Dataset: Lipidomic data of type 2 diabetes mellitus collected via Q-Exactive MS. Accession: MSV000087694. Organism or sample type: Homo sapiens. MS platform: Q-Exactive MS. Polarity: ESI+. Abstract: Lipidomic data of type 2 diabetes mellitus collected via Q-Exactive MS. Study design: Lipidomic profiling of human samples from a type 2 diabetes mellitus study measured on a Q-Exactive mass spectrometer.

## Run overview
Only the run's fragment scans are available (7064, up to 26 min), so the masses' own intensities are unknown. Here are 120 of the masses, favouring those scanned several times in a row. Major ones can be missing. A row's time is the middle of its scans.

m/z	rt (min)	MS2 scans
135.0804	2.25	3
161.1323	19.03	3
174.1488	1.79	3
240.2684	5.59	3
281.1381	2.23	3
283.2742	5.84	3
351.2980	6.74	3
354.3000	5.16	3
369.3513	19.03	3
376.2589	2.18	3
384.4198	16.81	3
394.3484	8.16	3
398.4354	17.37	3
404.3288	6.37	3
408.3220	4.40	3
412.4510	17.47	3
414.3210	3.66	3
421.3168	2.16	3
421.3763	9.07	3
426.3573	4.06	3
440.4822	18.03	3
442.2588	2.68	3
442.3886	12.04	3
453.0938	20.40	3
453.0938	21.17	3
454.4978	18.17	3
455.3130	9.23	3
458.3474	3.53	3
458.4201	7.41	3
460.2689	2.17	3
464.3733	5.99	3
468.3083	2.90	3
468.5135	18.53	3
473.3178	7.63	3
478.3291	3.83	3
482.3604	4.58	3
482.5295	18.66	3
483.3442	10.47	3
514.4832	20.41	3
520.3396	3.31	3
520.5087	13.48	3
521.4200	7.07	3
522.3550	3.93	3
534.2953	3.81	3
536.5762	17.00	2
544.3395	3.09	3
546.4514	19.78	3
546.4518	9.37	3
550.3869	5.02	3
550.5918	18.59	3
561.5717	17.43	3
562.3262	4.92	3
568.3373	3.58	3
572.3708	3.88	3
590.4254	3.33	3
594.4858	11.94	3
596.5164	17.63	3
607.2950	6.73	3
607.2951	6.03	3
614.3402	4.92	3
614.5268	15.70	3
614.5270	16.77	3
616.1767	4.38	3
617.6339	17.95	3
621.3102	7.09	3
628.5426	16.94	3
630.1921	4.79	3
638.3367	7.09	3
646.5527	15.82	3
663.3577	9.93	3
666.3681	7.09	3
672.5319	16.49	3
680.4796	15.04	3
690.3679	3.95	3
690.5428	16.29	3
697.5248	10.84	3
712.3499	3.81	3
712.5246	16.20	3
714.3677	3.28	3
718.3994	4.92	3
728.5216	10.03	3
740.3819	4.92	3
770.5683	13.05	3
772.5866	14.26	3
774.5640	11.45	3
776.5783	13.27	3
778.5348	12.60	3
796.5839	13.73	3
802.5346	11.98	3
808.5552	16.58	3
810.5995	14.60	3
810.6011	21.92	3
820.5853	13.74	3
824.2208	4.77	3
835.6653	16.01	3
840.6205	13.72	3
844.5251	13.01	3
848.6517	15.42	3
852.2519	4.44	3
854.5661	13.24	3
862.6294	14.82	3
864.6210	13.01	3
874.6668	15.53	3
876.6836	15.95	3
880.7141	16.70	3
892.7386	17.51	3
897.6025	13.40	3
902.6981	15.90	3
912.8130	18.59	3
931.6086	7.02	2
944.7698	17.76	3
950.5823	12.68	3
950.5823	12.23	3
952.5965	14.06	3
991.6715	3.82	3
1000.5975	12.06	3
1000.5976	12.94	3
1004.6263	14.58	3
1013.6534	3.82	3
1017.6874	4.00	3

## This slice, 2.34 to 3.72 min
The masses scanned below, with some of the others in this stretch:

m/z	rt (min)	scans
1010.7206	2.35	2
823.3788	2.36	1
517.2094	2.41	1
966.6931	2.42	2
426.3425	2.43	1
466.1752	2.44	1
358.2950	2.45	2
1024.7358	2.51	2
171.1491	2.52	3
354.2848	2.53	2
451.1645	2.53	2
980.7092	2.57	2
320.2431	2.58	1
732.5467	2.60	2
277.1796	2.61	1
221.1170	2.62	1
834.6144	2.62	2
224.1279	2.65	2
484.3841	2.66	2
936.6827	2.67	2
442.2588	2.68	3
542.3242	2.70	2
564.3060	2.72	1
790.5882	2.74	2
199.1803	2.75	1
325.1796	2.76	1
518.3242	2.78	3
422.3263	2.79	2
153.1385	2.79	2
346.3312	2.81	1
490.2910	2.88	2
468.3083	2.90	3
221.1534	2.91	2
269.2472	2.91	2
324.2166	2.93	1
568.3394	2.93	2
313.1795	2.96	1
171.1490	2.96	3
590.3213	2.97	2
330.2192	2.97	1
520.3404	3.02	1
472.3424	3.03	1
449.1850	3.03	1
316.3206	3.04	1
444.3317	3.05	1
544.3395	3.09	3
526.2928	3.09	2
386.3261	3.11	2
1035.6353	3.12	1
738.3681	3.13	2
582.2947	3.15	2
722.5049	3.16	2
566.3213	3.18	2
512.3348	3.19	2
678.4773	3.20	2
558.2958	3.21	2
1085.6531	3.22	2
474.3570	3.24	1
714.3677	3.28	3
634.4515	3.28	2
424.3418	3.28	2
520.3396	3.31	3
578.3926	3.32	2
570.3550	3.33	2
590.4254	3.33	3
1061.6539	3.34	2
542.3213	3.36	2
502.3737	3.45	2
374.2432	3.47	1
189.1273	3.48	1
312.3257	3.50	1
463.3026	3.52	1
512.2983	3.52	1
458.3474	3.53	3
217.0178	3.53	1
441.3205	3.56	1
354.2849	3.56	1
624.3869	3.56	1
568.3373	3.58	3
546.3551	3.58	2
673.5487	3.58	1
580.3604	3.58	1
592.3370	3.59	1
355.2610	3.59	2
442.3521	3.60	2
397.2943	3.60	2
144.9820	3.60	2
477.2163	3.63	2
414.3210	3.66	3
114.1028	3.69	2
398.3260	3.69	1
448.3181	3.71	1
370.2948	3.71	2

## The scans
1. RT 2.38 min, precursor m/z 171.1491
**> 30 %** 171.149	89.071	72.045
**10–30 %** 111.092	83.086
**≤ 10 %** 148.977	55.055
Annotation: Ion C9H19N2O+, likely [M+H]+ of C9H18N2O; structure open.
Ranked candidates for C9H18N2O [M+H]+:
  3-Cyclohexyl-1,1-dimethylurea, CN(C)C(=O)NC1CCCCC1 (28%)
  other (72%)
Fragment ions:
  171.149 precursor
  111.092 C6H11N2+ loss of C3H8O
  89.071 C3H9N2O+ loss of C6H10
  83.086 C6H11+ loss of C3H8N2O
  72.045 C3H6NO+ loss of C6H13N
  55.055 C4H7+ loss of C5H12N2O

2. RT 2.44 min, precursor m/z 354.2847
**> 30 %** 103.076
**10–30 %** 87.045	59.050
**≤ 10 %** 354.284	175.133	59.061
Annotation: Ion C17H40NO6+, likely [M+NH4]+ of C17H36O6; structure open. Likely class: Organooxygen compounds.
Ranked candidates for C17H36O6 [M+NH4]+:
  CCCCOCCOCCOCOCCOCCOCCCC (42%)
  other (58%)
Fragment ions:
  354.284 precursor
  175.133 C9H19O3+
  103.076 C5H11O2+
  87.045 C4H7O2+
  59.050 C3H7O+

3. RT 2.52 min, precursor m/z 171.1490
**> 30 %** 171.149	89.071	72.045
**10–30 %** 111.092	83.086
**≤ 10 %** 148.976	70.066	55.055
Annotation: Ion C9H19N2O+, likely [M+H]+ of C9H18N2O; structure open.
Ranked candidates for C9H18N2O [M+H]+:
  3-Cyclohexyl-1,1-dimethylurea, CN(C)C(=O)NC1CCCCC1 (28%)
  other (72%)
Fragment ions:
  171.149 precursor
  111.092 C6H11N2+ loss of C3H8O
  89.071 C3H9N2O+ loss of C6H10
  83.086 C6H11+ loss of C3H8N2O
  72.045 C3H6NO+ loss of C6H13N
  70.066 C4H8N+ loss of C5H11NO
  55.055 C4H7+ loss of C5H12N2O

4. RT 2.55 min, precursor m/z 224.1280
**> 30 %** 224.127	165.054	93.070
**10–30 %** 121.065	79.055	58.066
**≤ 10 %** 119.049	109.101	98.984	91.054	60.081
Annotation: Composition C12H18NO3+; not identified further.
Ranked candidates for C12H18NO3 [M]+:
  tyrosine betaine, C[N+](C)(C)C(Cc1ccc(O)cc1)C(=O)O (10%)
  C[N+](C)(C)CC(OC(=O)O)c1ccccc1 (in silico) (5%)
  other (85%)
Fragment ions:
  224.127 precursor
  165.054 C9H9O3+ loss of C3H9N
  121.065 C8H9O+ loss of C4H9NO2
  119.049 C8H7O+ loss of C4H11NO2
  109.101 C8H13+ loss of C4H5NO3
  93.070 C7H9+ loss of C5H9NO3
  91.054 C7H7+ loss of C5H11NO3
  79.055 C6H7+ loss of C6H11NO3
  60.081 C3H10N+ loss of C9H8O3
  58.066 C3H8N+ loss of C9H10O3

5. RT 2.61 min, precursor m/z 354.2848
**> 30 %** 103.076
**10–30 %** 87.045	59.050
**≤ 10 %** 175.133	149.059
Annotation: Ion C17H40NO6+, likely [M+NH4]+ of C17H36O6; structure open. Likely class: Organooxygen compounds.
Ranked candidates for C17H36O6 [M+NH4]+:
  CCCCOCCOCCOCOCCOCCOCCCC (42%)
  other (58%)
Fragment ions:
  175.133 C9H19O3+
  103.076 C5H11O2+
  87.045 C4H7O2+
  59.050 C3H7O+

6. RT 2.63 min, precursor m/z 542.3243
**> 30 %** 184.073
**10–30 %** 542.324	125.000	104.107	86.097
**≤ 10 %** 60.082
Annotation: Lipid: LPC 20:5 (C28H48NO7P, [M+H]+).
Fragment ions:
  542.324 precursor
  184.073 C5H15NO4P+
  125.000 C2H6O4P+
  104.107 C5H14NO+
  86.097 C5H12N+
  60.082 C3H10N+

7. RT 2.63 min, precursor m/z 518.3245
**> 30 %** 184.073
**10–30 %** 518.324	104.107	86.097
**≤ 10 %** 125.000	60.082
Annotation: [M+H]+ of LPC 18:3, C26H48NO7P (rule-based lipid annotation).
Fragment ions:
  518.324 precursor
  184.073 C5H15NO4P+
  125.000 C2H6O4P+
  104.107 C5H14NO+
  86.097 C5H12N+
  60.082 C3H10N+

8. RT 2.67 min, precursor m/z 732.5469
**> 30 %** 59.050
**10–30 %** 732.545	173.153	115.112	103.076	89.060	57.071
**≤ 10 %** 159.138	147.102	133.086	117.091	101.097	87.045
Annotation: Ion C36H78NO13+, likely [M+NH4]+ of C36H74O13; structure open. Likely class: Organooxygen compounds.
Fragment ions:
  732.545 precursor
  173.153 C10H21O2+
  159.138 C9H19O2+
  147.102 C7H15O3+
  133.086 C6H13O3+
  117.091 C6H13O2+
  115.112 C7H15O+
  103.076 C5H11O2+
  101.097 C6H13O+
  89.060 C4H9O2+
  87.045 C4H7O2+
  59.050 C3H7O+
  57.071 C4H9+

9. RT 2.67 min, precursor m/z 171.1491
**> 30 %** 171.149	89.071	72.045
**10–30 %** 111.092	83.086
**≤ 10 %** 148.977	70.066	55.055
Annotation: Ion C9H19N2O+, likely [M+H]+ of C9H18N2O; structure open.
Ranked candidates for C9H18N2O [M+H]+:
  3-Cyclohexyl-1,1-dimethylurea, CN(C)C(=O)NC1CCCCC1 (28%)
  other (72%)
Fragment ions:
  171.149 precursor
  111.092 C6H11N2+ loss of C3H8O
  89.071 C3H9N2O+ loss of C6H10
  83.086 C6H11+ loss of C3H8N2O
  72.045 C3H6NO+ loss of C6H13N
  70.066 C4H8N+ loss of C5H11NO
  55.055 C4H7+ loss of C5H12N2O

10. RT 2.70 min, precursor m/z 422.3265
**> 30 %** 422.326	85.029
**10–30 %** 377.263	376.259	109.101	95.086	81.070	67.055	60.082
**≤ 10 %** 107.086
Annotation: Composition C25H44NO4+; not identified further. Likely class: Fatty Acyls.
Fragment ions:
  422.326 precursor
  109.101 C8H13+
  107.086 C8H11+
  95.086 C7H11+
  85.029 C4H5O2+
  81.070 C6H9+
  67.055 C5H7+
  60.082 C3H10N+

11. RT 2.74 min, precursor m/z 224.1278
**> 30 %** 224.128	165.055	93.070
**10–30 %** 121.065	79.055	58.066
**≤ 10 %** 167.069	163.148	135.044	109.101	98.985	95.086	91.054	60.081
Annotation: Composition C12H18NO3+; not identified further.
Ranked candidates for C12H18NO3 [M]+:
  tyrosine betaine, C[N+](C)(C)C(Cc1ccc(O)cc1)C(=O)O (10%)
  C[N+](C)(C)CC(OC(=O)O)c1ccccc1 (in silico) (5%)
  other (85%)
Fragment ions:
  224.128 precursor
  165.055 C9H9O3+ loss of C3H9N
  135.044 C8H7O2+ loss of C4H11NO
  121.065 C8H9O+ loss of C4H9NO2
  109.101 C8H13+ loss of C4H5NO3
  95.086 C7H11+ loss of C5H7NO3
  93.070 C7H9+ loss of C5H9NO3
  91.054 C7H7+ loss of C5H11NO3
  79.055 C6H7+ loss of C6H11NO3
  60.081 C3H10N+ loss of C9H8O3
  58.066 C3H8N+ loss of C9H10O3

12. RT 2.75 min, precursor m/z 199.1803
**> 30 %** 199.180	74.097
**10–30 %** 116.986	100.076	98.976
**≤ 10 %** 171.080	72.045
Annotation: Ion C11H23N2O+, likely [M+H]+ of C11H22N2O; structure open.
Ranked candidates for C11H22N2O [M+H]+:
  3-cyclohexyl-1,1-diethylurea, CCN(CC)C(=O)NC1CCCCC1 (13%)
  other (87%)
Fragment ions:
  199.180 precursor
  100.076 C5H10NO+ loss of C6H13N
  74.097 C4H12N+ loss of C7H11NO
  72.045 C3H6NO+ loss of C8H17N

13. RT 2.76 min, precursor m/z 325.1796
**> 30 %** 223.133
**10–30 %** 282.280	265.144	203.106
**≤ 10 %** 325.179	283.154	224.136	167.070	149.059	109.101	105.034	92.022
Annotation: Tentative composition C21H25O3+.
Fragment ions:
  325.179 precursor
  223.133 C13H19O3+ loss of C8H6
  167.070 C9H11O3+ loss of C12H14
  149.059 C9H9O2+ loss of C12H16O
  109.101 C8H13+
  105.034 C7H5O+

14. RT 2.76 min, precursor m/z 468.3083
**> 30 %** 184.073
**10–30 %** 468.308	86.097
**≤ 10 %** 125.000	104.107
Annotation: Fragments are those of a lysophosphatidylcholine. Mass fits LPC 14:0, C22H46NO7P, as [M+H]+.
Fragment ions:
  468.308 precursor
  184.073 C5H15NO4P+
  125.000 C2H6O4P+
  104.107 C5H14NO+
  86.097 C5H12N+

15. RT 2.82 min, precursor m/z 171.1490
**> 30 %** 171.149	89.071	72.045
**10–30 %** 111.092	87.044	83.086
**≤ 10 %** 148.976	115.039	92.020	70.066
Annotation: Ion C9H19N2O+, likely [M+H]+ of C9H18N2O; structure open.
Ranked candidates for C9H18N2O [M+H]+:
  3-Cyclohexyl-1,1-dimethylurea, CN(C)C(=O)NC1CCCCC1 (28%)
  other (72%)
Fragment ions:
  171.149 precursor
  111.092 C6H11N2+ loss of C3H8O
  89.071 C3H9N2O+ loss of C6H10
  83.086 C6H11+ loss of C3H8N2O
  72.045 C3H6NO+ loss of C6H13N
  70.066 C4H8N+ loss of C5H11NO

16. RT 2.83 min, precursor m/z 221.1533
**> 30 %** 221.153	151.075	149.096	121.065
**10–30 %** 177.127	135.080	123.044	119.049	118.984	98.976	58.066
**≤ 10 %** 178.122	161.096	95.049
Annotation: Ion C14H21O2+, likely [M+H]+ of C14H20O2; structure open.
Fragment ions:
  221.153 precursor
  177.127 C12H17O+ loss of C2H4O
  161.096 C11H13O+ loss of C3H8O
  151.075 C9H11O2+ loss of C5H10
  149.096 C10H13O+ loss of C4H8O
  135.080 C9H11O+ loss of C5H10O
  123.044 C7H7O2+ loss of C7H14
  121.065 C8H9O+ loss of C6H12O
  119.049 C8H7O+ loss of C6H14O
  95.049 C6H7O+ loss of C8H14O

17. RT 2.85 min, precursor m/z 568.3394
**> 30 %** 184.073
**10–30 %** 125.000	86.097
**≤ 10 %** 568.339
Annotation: Level 3: LPC 22:6 | C30H50NO7P | [M+H]+.
Fragment ions:
  568.339 precursor
  184.073 C5H15NO4P+
  125.000 C2H6O4P+
  86.097 C5H12N+

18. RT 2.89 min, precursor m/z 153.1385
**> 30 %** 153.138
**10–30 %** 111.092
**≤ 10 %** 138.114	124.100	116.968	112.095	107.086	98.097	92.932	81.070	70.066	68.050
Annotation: Composition C9H17N2+; not identified further.
Fragment ions:
  153.138 precursor
  111.092 C6H11N2+ loss of C3H6
  107.086 C8H11+ loss of CH6N2
  98.097 C6H12N+ loss of C3H5N
  81.070 C6H9+ loss of C3H8N2
  70.066 C4H8N+ loss of C5H9N
  68.050 C4H6N+ loss of C5H11N

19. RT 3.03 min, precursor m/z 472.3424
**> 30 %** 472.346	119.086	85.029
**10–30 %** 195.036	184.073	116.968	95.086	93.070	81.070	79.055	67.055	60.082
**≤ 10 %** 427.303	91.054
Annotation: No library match. Formula: undetermined. Low-mass fragments fit 119.086 C9H11+, 95.086 C7H11+, 93.070 C7H9+, 91.054 C7H7+, 85.029 C4H5O2+, 81.070 C6H9+, 79.055 C6H7+.

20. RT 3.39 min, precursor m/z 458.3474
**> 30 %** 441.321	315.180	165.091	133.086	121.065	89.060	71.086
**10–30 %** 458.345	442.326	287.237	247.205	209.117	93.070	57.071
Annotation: Tentatively CCCCCCC(C)(C)c1ccc(OCCOCCOCCOCCOCCO)cc1 or a related isomer (C25H44O6, [M+NH4]+). Likely class: Benzene and substituted derivatives.
Ranked candidates for C25H44O6 [M+NH4]+:
  CCCCCCC(C)(C)c1ccc(OCCOCCOCCOCCOCCO)cc1 (40%)
  CCCCCCCCCc1ccc(OCCOCCOCCOCCOCCO)cc1 (12%)
  CCC(C)CCC(CC)c1ccc(OCCOCCOCCOCCOCCO)cc1 (3%)
  other (45%)
Fragment ions:
  458.345 precursor
  441.321 C25H45O6+ loss of NH3
  247.205 C17H27O+
  209.117 C12H17O3+
  165.091 C10H13O2+
  121.065 C8H9O+
  93.070 C7H9+
  71.086 C5H11+
  57.071 C4H9+

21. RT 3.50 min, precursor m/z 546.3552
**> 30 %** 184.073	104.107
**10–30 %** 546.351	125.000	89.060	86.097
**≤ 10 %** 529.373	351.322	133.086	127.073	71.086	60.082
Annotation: [M+H]+ of LPC 20:3, C28H52NO7P (rule-based lipid annotation).
Fragment ions:
  546.351 precursor
  184.073 C5H15NO4P+
  125.000 C2H6O4P+
  104.107 C5H14NO+
  86.097 C5H12N+
  71.086 C5H11+
  60.082 C3H10N+

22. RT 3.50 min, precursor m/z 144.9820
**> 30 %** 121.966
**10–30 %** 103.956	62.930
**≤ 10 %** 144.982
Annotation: Likely inorganic or metal-containing ion.

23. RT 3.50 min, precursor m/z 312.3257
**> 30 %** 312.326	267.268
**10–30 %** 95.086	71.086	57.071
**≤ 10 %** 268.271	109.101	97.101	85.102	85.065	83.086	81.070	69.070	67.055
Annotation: Composition C20H42NO+; not identified further.
Fragment ions:
  312.326 precursor
  109.101 C8H13+
  97.101 C7H13+
  95.086 C7H11+
  85.102 C6H13+
  85.065 C5H9O+
  83.086 C6H11+
  81.070 C6H9+
  71.086 C5H11+
  69.070 C5H9+
  67.055 C5H7+
  57.071 C4H9+

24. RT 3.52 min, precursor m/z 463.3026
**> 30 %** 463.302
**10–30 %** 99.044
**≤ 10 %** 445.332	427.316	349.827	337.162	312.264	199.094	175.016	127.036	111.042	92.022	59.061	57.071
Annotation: Comes out with scan 20, and the two masses fit one molecule, C25H44O6, as [M+NH4]+ there and [M+Na]+ here. The ion is then C25H44NaO6+.
Fragment ions:
  463.302 precursor
  199.094 C8H16NaO4+
  127.036 C4H8NaO3+
  111.042 C4H8NaO2+
  99.044 C5H7O2+
  57.071 C4H9+

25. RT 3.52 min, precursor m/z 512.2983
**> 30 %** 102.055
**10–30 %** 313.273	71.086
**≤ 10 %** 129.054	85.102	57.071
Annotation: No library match. Formula: undetermined. Low-mass fragments fit 102.055 C4H8NO2+, 85.102 C6H13+, 71.086 C5H11+.

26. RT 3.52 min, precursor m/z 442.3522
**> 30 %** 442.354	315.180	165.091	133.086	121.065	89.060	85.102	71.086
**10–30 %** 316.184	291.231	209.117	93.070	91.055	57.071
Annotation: Ion C25H48NO5+, likely [M+NH4]+ of C25H44O5; structure open.
Fragment ions:
  442.354 precursor
  165.091 C10H13O2+
  121.065 C8H9O+
  93.070 C7H9+
  91.055 C7H7+
  85.102 C6H13+
  71.086 C5H11+
  57.071 C4H9+

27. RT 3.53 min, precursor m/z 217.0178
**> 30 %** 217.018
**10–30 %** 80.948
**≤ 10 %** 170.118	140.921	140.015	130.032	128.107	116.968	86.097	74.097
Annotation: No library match. Formula: undetermined.

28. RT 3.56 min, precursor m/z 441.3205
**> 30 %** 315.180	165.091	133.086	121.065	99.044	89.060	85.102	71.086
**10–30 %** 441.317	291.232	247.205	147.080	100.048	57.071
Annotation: Elutes with scan 20, and together they fit one molecule, C25H44O6, as [M+NH4]+ there and [M+H]+ here. That would make the ion C25H45O6+.
Ranked candidates for C25H44O6 [M+H]+:
  CCCCCCC(C)(C)c1ccc(OCCOCCOCCOCCOCCO)cc1 (23%)
  CCCCCCCCCc1ccc(OCCOCCOCCOCCOCCO)cc1 (22%)
  other (55%)
Fragment ions:
  441.317 precursor
  291.232 C19H31O2+ loss of C6H14O4
  165.091 C10H13O2+
  147.080 C10H11O+
  121.065 C8H9O+
  99.044 C5H7O2+
  85.102 C6H13+
  71.086 C5H11+
  57.071 C4H9+

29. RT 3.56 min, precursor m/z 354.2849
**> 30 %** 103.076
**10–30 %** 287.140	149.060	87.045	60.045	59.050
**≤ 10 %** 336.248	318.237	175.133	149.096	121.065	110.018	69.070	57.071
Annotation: Ion C17H40NO6+, likely [M+NH4]+ of C17H36O6; structure open. Likely class: Organooxygen compounds.
Ranked candidates for C17H36O6 [M+NH4]+:
  CCCCOCCOCCOCOCCOCCOCCCC (39%)
  other (61%)
Fragment ions:
  175.133 C9H19O3+
  149.096 C10H13O+
  121.065 C8H9O+
  103.076 C5H11O2+
  87.045 C4H7O2+
  69.070 C5H9+
  59.050 C3H7O+
  57.071 C4H9+

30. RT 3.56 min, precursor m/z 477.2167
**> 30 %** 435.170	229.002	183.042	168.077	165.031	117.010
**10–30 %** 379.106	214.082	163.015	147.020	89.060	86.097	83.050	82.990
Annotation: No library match. Formula: undetermined. Low-mass fragments fit 89.060 C4H9O2+, 86.097 C5H12N+, 83.050 C5H7O+.

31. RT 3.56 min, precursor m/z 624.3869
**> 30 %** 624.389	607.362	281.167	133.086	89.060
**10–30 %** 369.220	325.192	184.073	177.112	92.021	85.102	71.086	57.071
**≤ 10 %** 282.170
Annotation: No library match. Formula: undetermined. Precursor loses NH3 to 607.362. Low-mass fragments fit 133.086 C6H13O3+, 89.060 C4H9O2+, 85.102 C6H13+, 71.086 C5H11+.

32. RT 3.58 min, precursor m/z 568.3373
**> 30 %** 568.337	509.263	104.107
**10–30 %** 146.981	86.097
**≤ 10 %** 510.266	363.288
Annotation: Comes out with scan 21, and the two masses fit one molecule, C28H52NO7P, as [M+H]+ there and [M+Na]+ here. Tentatively the lipid LPC 20:3 (C28H52NO7P, [M+Na]+).
Fragment ions:
  568.337 precursor
  363.288 C21H40NaO3+
  146.981 C2H5NaO4P+
  104.107 C5H14NO+
  86.097 C5H12N+

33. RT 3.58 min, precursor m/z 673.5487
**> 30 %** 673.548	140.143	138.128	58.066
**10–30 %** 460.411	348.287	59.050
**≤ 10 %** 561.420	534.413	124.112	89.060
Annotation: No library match. Formula: undetermined. Low-mass fragments fit 140.143 C9H18N+, 138.128 C9H16N+, 124.112 C8H14N+, 89.060 C4H9O2+.

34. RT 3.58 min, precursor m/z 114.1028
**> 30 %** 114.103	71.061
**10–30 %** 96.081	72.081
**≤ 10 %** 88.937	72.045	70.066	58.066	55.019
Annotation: Ion C5H12N3+, likely [M+H]+ of C5H11N3; structure open.
Fragment ions:
  114.103 precursor
  72.081 C4H10N+ loss of CH2N2
  71.061 C3H7N2+ loss of C2H5N
  70.066 C4H8N+ loss of CH4N2
  58.066 C3H8N+ loss of C2H4N2

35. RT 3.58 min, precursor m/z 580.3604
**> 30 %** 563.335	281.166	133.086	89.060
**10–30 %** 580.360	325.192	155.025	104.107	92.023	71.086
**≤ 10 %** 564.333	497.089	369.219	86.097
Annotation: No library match. Formula: undetermined. Precursor loses NH3 to 563.335. Low-mass fragments fit 133.086 C6H13O3+, 104.107 C5H14NO+, 89.060 C4H9O2+, 86.097 C5H12N+, 71.086 C5H11+.

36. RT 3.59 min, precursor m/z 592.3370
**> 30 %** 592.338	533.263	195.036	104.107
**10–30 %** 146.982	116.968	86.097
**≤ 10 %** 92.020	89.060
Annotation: Likely the lipid LPC 22:5 (C30H52NO7P, [M+Na]+).
Fragment ions:
  592.338 precursor
  146.982 C2H5NaO4P+
  104.107 C5H14NO+
  86.097 C5H12N+

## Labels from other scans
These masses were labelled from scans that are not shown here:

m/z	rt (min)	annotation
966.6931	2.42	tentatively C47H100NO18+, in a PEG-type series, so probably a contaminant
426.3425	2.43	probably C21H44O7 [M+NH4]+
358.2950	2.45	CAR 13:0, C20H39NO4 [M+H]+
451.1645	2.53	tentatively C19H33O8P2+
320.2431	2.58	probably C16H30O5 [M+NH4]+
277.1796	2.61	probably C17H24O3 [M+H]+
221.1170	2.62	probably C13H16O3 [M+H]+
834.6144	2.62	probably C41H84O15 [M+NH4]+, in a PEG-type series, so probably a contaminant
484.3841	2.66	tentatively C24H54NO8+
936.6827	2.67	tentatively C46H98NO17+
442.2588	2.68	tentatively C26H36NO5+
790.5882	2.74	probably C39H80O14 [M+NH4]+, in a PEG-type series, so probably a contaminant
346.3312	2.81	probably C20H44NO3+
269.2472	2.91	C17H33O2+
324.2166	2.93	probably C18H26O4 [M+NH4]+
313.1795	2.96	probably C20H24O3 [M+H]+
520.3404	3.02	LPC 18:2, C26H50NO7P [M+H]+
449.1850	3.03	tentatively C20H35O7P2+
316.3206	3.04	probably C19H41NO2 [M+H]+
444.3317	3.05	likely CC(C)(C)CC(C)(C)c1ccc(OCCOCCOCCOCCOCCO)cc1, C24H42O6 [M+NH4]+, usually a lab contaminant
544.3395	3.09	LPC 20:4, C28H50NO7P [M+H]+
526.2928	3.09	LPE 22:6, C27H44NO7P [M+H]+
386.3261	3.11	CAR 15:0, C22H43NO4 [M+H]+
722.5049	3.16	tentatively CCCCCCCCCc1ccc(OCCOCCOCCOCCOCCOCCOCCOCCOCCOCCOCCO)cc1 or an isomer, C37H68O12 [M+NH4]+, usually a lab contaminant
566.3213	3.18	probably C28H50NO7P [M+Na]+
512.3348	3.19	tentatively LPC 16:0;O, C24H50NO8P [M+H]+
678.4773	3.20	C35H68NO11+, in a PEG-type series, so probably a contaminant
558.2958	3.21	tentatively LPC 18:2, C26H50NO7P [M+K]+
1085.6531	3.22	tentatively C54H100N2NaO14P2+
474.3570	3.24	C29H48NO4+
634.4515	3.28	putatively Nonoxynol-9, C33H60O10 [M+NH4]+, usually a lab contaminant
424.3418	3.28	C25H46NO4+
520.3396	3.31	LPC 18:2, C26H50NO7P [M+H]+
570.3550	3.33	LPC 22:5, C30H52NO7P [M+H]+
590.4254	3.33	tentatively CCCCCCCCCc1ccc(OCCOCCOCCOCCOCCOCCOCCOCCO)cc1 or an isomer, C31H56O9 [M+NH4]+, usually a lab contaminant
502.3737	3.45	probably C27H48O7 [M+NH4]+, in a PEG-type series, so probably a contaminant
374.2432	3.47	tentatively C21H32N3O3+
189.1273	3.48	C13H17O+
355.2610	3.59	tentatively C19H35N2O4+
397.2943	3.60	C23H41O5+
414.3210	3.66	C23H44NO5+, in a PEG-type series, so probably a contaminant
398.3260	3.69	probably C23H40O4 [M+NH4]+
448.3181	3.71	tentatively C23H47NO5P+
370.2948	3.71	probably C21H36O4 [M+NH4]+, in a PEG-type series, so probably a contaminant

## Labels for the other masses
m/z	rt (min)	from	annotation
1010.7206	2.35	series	likely an ethoxylated polymer, one of a series with steps of C2H4O
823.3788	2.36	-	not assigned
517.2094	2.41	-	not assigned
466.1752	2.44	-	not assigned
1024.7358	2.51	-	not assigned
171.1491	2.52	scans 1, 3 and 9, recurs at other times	probably C9H18N2O [M+H]+ (perhaps background, or a peak's tail)
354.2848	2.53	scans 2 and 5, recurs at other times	probably C17H36O6 [M+NH4]+ (perhaps background, or a peak's tail)
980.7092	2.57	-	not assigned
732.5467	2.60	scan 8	probably C36H74O13 [M+NH4]+
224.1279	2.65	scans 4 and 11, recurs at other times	C12H18NO3+ (perhaps background, or a peak's tail)
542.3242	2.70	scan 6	LPC 20:5, C28H48NO7P [M+H]+
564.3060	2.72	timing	probably [M+Na]+ of the molecule that gives 542.3242 (LPC 20:5)
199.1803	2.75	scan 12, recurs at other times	probably C11H22N2O [M+H]+ (perhaps background, or a peak's tail)
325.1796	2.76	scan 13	tentatively C21H25O3+
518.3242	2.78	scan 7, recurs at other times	LPC 18:3, C26H48NO7P [M+H]+ (perhaps background, or a peak's tail)
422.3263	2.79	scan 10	C25H44NO4+
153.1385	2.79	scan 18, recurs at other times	C9H17N2+ (perhaps background, or a peak's tail)
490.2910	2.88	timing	probably [M+Na]+ of the molecule that gives 468.3083 (LPC 14:0)
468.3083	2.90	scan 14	LPC 14:0, C22H46NO7P [M+H]+
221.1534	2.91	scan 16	probably C14H20O2 [M+H]+
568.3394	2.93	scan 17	LPC 22:6, C30H50NO7P [M+H]+
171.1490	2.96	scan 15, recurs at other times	probably C9H18N2O [M+H]+ (perhaps background, or a peak's tail)
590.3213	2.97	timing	probably [M+Na]+ of the molecule that gives 568.3394 (LPC 22:6)
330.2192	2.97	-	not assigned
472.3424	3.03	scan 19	not assigned
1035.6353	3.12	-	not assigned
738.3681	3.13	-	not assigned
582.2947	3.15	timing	probably [M+K]+ of the molecule that gives 544.3395 (LPC 20:4)
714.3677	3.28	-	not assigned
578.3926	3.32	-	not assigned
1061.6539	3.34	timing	probably [2M+Na]+ of the molecule that gives 520.3396 (LPC 18:2)
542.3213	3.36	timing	probably [M+Na]+ of the molecule that gives 520.3396 (LPC 18:2)
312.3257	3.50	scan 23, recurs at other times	C20H42NO+ (perhaps background, or a peak's tail)
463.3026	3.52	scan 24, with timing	probably [M+Na]+ of the molecule that gives 458.3474 (tentatively CCCCCCC(C)(C)c1ccc(OCCOCCOCCOCCOCCO)cc1 or an isomer), usually a lab contaminant
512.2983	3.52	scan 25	not assigned
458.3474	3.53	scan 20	tentatively CCCCCCC(C)(C)c1ccc(OCCOCCOCCOCCOCCO)cc1 or an isomer, C25H44O6 [M+NH4]+, usually a lab contaminant
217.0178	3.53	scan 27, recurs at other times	not assigned (perhaps background, or a peak's tail)
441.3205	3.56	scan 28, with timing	probably [M+H]+ of the molecule that gives 458.3474 (tentatively CCCCCCC(C)(C)c1ccc(OCCOCCOCCOCCOCCO)cc1 or an isomer), usually a lab contaminant
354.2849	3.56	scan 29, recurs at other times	probably C17H36O6 [M+NH4]+ (perhaps background, or a peak's tail)
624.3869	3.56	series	likely an ethoxylated polymer, one of a series with steps of C2H4O
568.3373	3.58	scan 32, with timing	probably [M+Na]+ of the molecule that gives 546.3551 (LPC 20:3)
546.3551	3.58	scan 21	LPC 20:3, C28H52NO7P [M+H]+
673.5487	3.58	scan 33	not assigned
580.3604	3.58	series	likely an ethoxylated polymer, one of a series with steps of C2H4O
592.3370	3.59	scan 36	likely LPC 22:5, C30H52NO7P [M+Na]+
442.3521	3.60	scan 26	probably C25H44O5 [M+NH4]+
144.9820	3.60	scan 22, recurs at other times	probably an inorganic or metal-containing ion (perhaps background, or a peak's tail)
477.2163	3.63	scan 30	not assigned
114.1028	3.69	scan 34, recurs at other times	probably C5H11N3 [M+H]+ (perhaps background, or a peak's tail)

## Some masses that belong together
- At 2.70 min, 2 masses probably come from one molecule, LPC 20:5 (C28H48NO7P): 542.3242 [M+H]+ and 564.3060 [M+Na]+.
- At 2.90 min, 2 masses probably come from one molecule, LPC 14:0 (C22H46NO7P): 468.3083 [M+H]+ and 490.2910 [M+Na]+.
- At 2.93 min, 2 masses probably come from one molecule, LPC 22:6 (C30H50NO7P): 568.3394 [M+H]+ and 590.3213 [M+Na]+.
- At 3.09 min, 2 masses probably come from one molecule, LPC 20:4 (C28H50NO7P): 544.3395 [M+H]+ and 582.2947 [M+K]+.
- At 3.31 min, 3 masses probably come from one molecule, LPC 18:2 (C26H50NO7P): 520.3396 [M+H]+, 542.3213 [M+Na]+ and 1061.6539 [2M+Na]+.
- At 3.53 min, 3 masses probably come from one molecule, tentatively CCCCCCC(C)(C)c1ccc(OCCOCCOCCOCCOCCO)cc1 or an isomer (C25H44O6), usually a lab contaminant: 458.3474 [M+NH4]+, 441.3205 [M+H]+ and 463.3026 [M+Na]+.
- At 3.58 min, 2 masses probably come from one molecule, LPC 20:3 (C28H52NO7P): 546.3551 [M+H]+ and 568.3373 [M+Na]+.